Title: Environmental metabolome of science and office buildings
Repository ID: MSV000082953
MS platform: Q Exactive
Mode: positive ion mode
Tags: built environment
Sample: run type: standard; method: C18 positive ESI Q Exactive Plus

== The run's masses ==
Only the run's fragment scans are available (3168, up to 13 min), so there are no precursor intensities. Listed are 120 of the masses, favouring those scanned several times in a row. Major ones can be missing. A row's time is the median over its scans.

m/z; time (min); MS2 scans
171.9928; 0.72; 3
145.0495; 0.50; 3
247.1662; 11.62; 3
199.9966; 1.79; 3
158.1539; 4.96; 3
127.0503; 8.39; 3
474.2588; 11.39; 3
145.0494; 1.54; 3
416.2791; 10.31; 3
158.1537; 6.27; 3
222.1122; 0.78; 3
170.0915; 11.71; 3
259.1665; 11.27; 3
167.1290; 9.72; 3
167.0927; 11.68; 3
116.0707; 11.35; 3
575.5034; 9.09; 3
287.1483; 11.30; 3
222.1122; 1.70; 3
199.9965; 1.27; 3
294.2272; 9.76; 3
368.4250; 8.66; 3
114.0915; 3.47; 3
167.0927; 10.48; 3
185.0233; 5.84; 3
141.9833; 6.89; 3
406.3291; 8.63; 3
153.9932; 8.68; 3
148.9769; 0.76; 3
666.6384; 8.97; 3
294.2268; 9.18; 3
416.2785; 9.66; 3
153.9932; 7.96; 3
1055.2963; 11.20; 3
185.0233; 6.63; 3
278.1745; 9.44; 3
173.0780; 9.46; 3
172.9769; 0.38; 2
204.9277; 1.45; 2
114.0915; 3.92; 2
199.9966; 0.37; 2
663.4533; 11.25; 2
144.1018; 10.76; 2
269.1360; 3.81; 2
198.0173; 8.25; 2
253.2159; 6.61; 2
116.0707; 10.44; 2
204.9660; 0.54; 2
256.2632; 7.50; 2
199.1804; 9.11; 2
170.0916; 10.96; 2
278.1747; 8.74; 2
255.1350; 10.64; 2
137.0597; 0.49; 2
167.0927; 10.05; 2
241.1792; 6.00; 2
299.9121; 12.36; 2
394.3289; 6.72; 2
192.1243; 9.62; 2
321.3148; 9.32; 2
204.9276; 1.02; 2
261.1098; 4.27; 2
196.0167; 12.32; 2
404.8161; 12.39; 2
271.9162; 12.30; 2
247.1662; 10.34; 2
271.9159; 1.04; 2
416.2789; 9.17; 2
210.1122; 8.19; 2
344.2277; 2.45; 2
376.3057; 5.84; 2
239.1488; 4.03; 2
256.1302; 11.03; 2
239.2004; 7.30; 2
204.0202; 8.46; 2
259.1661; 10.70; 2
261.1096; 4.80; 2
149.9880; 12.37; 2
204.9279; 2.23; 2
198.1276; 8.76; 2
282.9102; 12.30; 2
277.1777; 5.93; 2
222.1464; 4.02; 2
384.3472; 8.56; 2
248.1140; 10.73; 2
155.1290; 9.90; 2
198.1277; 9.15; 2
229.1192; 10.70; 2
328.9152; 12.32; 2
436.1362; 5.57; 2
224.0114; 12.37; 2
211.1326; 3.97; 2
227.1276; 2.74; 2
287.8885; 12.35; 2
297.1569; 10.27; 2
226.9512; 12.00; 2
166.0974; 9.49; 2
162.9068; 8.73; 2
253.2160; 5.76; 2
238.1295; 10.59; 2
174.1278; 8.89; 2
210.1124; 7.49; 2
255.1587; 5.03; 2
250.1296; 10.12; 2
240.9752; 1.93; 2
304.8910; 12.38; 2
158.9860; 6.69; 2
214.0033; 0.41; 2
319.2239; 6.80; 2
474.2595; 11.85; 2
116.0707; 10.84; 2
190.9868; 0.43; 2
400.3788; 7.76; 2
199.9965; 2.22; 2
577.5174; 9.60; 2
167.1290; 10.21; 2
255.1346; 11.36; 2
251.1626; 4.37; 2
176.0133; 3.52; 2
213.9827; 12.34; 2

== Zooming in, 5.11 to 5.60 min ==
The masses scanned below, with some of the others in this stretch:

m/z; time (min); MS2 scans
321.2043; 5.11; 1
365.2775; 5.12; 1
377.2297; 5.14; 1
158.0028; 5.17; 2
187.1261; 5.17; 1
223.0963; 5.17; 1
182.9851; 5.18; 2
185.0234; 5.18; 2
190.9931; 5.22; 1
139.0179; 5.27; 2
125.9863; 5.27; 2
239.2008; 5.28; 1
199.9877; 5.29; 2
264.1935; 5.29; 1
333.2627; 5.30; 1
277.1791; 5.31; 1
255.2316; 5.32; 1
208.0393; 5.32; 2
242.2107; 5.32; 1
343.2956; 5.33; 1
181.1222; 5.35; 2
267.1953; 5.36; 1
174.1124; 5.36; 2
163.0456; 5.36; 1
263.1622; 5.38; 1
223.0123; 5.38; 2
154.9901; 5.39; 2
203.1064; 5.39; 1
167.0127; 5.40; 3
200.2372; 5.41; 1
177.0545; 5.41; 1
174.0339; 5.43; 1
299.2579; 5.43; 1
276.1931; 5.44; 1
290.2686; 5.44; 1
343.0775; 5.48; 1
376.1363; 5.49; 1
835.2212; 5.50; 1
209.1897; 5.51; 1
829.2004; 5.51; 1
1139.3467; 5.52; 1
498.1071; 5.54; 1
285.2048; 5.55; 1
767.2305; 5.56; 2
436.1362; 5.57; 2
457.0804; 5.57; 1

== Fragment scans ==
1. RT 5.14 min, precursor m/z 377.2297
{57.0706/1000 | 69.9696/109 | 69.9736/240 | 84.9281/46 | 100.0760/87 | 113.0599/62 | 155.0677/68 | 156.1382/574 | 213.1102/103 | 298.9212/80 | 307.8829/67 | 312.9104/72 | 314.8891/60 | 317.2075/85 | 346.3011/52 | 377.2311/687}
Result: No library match. No confident formula. Small ions: 113.0599 C6H9O2+, 100.0760 C5H10NO+, 57.0706 C4H9+.

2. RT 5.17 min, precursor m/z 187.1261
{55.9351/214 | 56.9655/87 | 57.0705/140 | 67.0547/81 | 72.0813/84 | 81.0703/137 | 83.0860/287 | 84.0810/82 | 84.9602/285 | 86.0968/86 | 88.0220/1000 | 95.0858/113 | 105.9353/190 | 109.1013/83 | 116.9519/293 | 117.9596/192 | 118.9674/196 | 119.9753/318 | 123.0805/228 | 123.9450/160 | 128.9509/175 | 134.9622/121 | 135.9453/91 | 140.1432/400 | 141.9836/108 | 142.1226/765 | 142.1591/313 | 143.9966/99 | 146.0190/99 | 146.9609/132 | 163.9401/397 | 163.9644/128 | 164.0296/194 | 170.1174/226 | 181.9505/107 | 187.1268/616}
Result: Best ion formula, uncertain: C9H19N2S+. This spectrum alone may not be enough to confirm it. Much of the strong signal is not assigned to this ion.

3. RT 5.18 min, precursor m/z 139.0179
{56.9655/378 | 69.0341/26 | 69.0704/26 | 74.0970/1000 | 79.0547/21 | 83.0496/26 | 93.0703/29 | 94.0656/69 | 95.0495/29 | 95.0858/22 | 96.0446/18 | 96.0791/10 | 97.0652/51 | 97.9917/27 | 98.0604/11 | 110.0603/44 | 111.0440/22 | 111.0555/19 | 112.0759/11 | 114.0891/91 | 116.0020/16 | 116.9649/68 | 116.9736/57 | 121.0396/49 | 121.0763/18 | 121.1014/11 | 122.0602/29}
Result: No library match. No confident formula.

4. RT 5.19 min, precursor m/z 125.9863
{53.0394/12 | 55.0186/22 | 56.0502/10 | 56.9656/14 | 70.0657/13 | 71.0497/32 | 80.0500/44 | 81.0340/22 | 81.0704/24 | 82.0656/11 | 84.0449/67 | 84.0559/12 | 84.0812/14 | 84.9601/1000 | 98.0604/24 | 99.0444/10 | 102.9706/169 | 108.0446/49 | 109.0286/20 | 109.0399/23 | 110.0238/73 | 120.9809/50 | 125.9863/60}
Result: Reads as calcium adduct ion (CaC3H4NO2+). Confidence 0.65.

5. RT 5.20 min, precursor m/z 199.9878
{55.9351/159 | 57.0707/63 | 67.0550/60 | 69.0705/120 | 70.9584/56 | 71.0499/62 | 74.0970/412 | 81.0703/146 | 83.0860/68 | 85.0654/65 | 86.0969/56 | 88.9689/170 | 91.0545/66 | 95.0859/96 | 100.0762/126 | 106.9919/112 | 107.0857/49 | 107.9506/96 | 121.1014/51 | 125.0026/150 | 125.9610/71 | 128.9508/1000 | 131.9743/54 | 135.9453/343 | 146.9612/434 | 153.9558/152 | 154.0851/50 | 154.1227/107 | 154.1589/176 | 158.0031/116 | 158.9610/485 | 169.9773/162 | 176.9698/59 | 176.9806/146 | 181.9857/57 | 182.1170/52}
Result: Reads as iron adduct ion (FeC5H8N2O3+). Confidence 0.96.

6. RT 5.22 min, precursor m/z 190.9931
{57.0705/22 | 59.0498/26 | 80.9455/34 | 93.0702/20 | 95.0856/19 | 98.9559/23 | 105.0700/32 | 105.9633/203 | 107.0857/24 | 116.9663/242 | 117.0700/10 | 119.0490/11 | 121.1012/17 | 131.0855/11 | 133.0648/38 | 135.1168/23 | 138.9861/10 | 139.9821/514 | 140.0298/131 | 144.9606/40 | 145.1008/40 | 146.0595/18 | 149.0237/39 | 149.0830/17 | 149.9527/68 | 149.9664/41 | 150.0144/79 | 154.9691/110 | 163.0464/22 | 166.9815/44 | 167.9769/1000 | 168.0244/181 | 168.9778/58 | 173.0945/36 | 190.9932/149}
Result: Reads as inorganic or metal-containing ion. Confidence 0.80.

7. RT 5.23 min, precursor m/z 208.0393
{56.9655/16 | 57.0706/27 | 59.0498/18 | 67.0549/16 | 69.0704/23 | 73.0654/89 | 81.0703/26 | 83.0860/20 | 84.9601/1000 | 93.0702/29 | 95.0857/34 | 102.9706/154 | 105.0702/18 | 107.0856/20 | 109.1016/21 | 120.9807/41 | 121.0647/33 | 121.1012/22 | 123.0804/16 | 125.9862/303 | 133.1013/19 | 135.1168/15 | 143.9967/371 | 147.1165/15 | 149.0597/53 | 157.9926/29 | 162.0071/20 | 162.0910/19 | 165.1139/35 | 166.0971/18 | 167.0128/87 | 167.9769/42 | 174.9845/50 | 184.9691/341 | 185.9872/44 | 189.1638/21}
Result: Reads as calcium adduct ion (CaC7H10N3O2+). Confidence 0.66.

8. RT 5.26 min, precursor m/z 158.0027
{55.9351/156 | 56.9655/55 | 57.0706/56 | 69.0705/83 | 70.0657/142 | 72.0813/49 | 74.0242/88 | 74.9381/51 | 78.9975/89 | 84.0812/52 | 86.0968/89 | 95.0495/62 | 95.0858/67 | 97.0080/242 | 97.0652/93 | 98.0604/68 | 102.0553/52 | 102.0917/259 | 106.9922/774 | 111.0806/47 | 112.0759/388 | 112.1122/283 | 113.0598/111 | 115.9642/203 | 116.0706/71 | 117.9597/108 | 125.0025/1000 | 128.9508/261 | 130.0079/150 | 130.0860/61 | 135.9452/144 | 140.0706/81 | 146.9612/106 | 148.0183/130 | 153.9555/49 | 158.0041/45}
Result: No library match. No confident formula. Losses from the precursor: CO to 130.0079.

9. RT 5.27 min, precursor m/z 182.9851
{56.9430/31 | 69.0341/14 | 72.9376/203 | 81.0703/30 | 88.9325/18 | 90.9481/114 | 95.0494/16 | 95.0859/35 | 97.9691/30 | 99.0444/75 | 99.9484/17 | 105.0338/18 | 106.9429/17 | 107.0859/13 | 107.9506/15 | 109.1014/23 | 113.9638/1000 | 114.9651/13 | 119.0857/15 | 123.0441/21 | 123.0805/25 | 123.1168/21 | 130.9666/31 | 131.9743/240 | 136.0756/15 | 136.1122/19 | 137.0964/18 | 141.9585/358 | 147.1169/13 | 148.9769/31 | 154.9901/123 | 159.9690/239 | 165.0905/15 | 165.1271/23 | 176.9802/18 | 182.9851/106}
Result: Reads as inorganic or metal-containing ion. Confidence 0.80.

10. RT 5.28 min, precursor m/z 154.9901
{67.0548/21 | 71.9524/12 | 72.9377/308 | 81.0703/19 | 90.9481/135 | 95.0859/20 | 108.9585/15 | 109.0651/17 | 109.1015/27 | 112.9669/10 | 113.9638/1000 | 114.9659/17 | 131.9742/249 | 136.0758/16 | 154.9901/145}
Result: Reads as inorganic or metal-containing ion. Confidence 0.80.

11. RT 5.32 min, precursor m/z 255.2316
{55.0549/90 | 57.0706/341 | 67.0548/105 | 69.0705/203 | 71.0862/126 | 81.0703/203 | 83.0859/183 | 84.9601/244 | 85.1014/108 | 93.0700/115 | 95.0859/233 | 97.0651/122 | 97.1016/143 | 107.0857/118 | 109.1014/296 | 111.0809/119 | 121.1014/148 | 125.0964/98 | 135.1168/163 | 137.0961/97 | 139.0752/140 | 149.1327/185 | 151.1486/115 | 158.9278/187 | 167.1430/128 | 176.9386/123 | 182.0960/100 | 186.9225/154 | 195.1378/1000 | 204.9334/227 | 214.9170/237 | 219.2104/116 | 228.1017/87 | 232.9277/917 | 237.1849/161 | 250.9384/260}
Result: Composition C16H31O2+; not identified further. Much of the strong signal is not assigned to this ion.

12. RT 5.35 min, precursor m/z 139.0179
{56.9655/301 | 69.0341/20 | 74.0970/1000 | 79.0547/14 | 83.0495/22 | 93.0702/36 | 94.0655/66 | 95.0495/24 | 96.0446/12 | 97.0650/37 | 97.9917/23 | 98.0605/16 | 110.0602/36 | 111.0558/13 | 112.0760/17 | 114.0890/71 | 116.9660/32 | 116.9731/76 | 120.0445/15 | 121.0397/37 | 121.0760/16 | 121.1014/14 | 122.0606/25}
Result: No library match. No confident formula.

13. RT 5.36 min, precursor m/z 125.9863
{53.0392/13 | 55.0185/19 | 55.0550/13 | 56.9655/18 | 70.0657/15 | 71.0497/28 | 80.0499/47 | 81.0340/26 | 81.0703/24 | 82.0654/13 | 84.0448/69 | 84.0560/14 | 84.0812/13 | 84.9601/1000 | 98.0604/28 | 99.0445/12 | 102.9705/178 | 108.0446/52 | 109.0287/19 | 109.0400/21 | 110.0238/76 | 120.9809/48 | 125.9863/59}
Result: Reads as calcium adduct ion (CaC3H4NO2+). Confidence 0.65.

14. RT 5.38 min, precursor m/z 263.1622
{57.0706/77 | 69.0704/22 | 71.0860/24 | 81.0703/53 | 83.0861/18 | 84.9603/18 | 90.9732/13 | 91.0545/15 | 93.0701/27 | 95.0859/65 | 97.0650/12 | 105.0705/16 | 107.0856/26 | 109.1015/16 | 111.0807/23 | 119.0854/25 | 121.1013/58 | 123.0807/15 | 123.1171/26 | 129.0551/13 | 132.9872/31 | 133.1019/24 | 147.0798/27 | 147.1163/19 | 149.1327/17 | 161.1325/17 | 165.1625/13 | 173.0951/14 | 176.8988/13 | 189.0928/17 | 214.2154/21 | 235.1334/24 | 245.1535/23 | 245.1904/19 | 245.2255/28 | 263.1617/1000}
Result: Best ion formula, uncertain: C14H24NaO3+. This ion alone may not settle the call. Confidence 0.82.
Peaks: 57.0706: C4H9+; 69.0704: C5H9+; 71.0860: C5H11+; 81.0703: C6H9+; 83.0861: C6H11+; 91.0545: C7H7+; 93.0701: C7H9+; 95.0859: C7H11+; 97.0650: C6H9O+; 105.0705: C8H9+; 107.0856: C8H11+; 109.1015: C8H13+; 111.0807: C7H11O+; 119.0854: C9H11+; 121.1013: C9H13+; 123.0807: C8H11O+; 123.1171: C9H15+; 129.0551: C6H9O3+; 133.1019: C10H13+; 147.1163: C11H15+; 149.1327: C11H17+; 161.1325: C12H17+; 263.1617: precursor

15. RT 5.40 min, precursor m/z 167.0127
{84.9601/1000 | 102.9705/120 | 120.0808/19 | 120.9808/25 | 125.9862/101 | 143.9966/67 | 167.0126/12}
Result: Reads as inorganic or metal-containing ion. Confidence 0.80.

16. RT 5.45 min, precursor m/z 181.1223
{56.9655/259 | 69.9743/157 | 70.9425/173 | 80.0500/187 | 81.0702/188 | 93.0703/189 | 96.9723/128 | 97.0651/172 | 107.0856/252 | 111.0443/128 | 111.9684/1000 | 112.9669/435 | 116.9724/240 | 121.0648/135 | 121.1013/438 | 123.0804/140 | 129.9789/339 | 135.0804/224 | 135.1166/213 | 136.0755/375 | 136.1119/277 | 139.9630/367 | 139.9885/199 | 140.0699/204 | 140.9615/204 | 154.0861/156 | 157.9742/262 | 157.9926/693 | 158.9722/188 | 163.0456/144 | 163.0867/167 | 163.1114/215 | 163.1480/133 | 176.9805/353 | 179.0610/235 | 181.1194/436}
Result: Ion C11H17O2+, likely [M+H]+ of C11H16O2; structure open. Much of the strong signal is not assigned to this ion.

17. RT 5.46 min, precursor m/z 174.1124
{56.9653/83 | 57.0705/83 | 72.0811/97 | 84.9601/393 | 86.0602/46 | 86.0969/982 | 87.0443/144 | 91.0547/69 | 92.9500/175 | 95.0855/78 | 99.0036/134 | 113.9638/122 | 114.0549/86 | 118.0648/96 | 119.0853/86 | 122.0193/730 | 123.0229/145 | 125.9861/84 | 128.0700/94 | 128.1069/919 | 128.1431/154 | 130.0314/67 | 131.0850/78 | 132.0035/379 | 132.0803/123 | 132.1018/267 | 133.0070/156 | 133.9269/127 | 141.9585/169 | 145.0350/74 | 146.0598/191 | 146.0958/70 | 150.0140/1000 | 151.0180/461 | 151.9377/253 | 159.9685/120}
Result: Ion C8H16NO3+, likely [M+H]+ of C8H15NO3; structure open.

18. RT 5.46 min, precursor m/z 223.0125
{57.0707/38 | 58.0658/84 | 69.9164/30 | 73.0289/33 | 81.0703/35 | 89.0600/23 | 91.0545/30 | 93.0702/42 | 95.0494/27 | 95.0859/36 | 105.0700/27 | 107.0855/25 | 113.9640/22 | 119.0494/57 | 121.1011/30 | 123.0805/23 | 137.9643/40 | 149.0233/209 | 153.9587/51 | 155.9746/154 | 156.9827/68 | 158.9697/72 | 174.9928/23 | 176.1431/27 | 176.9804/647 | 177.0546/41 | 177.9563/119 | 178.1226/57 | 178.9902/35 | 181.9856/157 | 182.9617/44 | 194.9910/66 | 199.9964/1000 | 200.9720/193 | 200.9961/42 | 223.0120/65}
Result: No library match. No confident formula. Losses from the precursor: C2H7N to 177.9563. Small ions: 58.0658 C3H8N+.

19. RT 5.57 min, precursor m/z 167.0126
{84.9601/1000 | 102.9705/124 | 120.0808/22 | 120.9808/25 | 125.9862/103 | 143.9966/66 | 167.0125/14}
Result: Reads as calcium adduct ion (CaC5H7N2O2+). Confidence 0.89.

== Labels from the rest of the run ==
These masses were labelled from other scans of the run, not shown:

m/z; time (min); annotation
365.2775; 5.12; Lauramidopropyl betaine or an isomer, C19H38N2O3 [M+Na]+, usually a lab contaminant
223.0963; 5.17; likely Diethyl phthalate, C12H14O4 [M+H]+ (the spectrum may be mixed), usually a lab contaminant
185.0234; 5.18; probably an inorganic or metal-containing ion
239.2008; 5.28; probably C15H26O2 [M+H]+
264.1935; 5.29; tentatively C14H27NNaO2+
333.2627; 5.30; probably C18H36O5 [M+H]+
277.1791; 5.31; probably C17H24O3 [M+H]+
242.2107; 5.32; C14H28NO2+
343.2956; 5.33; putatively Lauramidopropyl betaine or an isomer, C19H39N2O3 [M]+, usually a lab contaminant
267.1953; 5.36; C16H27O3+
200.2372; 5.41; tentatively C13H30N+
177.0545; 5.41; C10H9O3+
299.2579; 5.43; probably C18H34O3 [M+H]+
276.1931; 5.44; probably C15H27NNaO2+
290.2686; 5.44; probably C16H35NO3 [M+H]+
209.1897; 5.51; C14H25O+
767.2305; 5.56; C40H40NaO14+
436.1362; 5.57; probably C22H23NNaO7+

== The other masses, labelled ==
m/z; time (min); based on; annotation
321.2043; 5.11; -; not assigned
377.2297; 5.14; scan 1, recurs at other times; not assigned (perhaps background, or a peak's tail)
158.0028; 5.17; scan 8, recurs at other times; not assigned (perhaps background, or a peak's tail)
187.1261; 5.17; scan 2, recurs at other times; tentatively C9H19N2S+ (the spectrum may be mixed) (perhaps background, or a peak's tail)
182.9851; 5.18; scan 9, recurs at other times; probably an inorganic or metal-containing ion (perhaps background, or a peak's tail)
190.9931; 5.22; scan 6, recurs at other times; probably an inorganic or metal-containing ion (perhaps background, or a peak's tail)
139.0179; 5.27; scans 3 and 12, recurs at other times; not assigned (perhaps background, or a peak's tail)
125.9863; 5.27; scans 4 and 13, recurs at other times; probably a calcium adduct ion (perhaps background, or a peak's tail)
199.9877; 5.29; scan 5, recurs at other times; probably an iron adduct ion (perhaps background, or a peak's tail)
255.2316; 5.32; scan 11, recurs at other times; probably C16H31O2+ (the spectrum may be mixed) (perhaps background, or a peak's tail)
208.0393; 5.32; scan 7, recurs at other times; probably a calcium adduct ion (perhaps background, or a peak's tail)
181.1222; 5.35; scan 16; probably C11H16O2 [M+H]+ (the spectrum may be mixed)
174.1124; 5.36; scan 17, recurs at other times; probably C8H15NO3 [M+H]+ (perhaps background, or a peak's tail)
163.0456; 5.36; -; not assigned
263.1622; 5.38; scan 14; tentatively C14H24NaO3+
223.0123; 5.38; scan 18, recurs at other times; not assigned (perhaps background, or a peak's tail)
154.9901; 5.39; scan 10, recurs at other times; probably an inorganic or metal-containing ion (perhaps background, or a peak's tail)
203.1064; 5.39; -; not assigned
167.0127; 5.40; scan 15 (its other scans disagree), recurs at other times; probably an inorganic or metal-containing ion (perhaps background, or a peak's tail)
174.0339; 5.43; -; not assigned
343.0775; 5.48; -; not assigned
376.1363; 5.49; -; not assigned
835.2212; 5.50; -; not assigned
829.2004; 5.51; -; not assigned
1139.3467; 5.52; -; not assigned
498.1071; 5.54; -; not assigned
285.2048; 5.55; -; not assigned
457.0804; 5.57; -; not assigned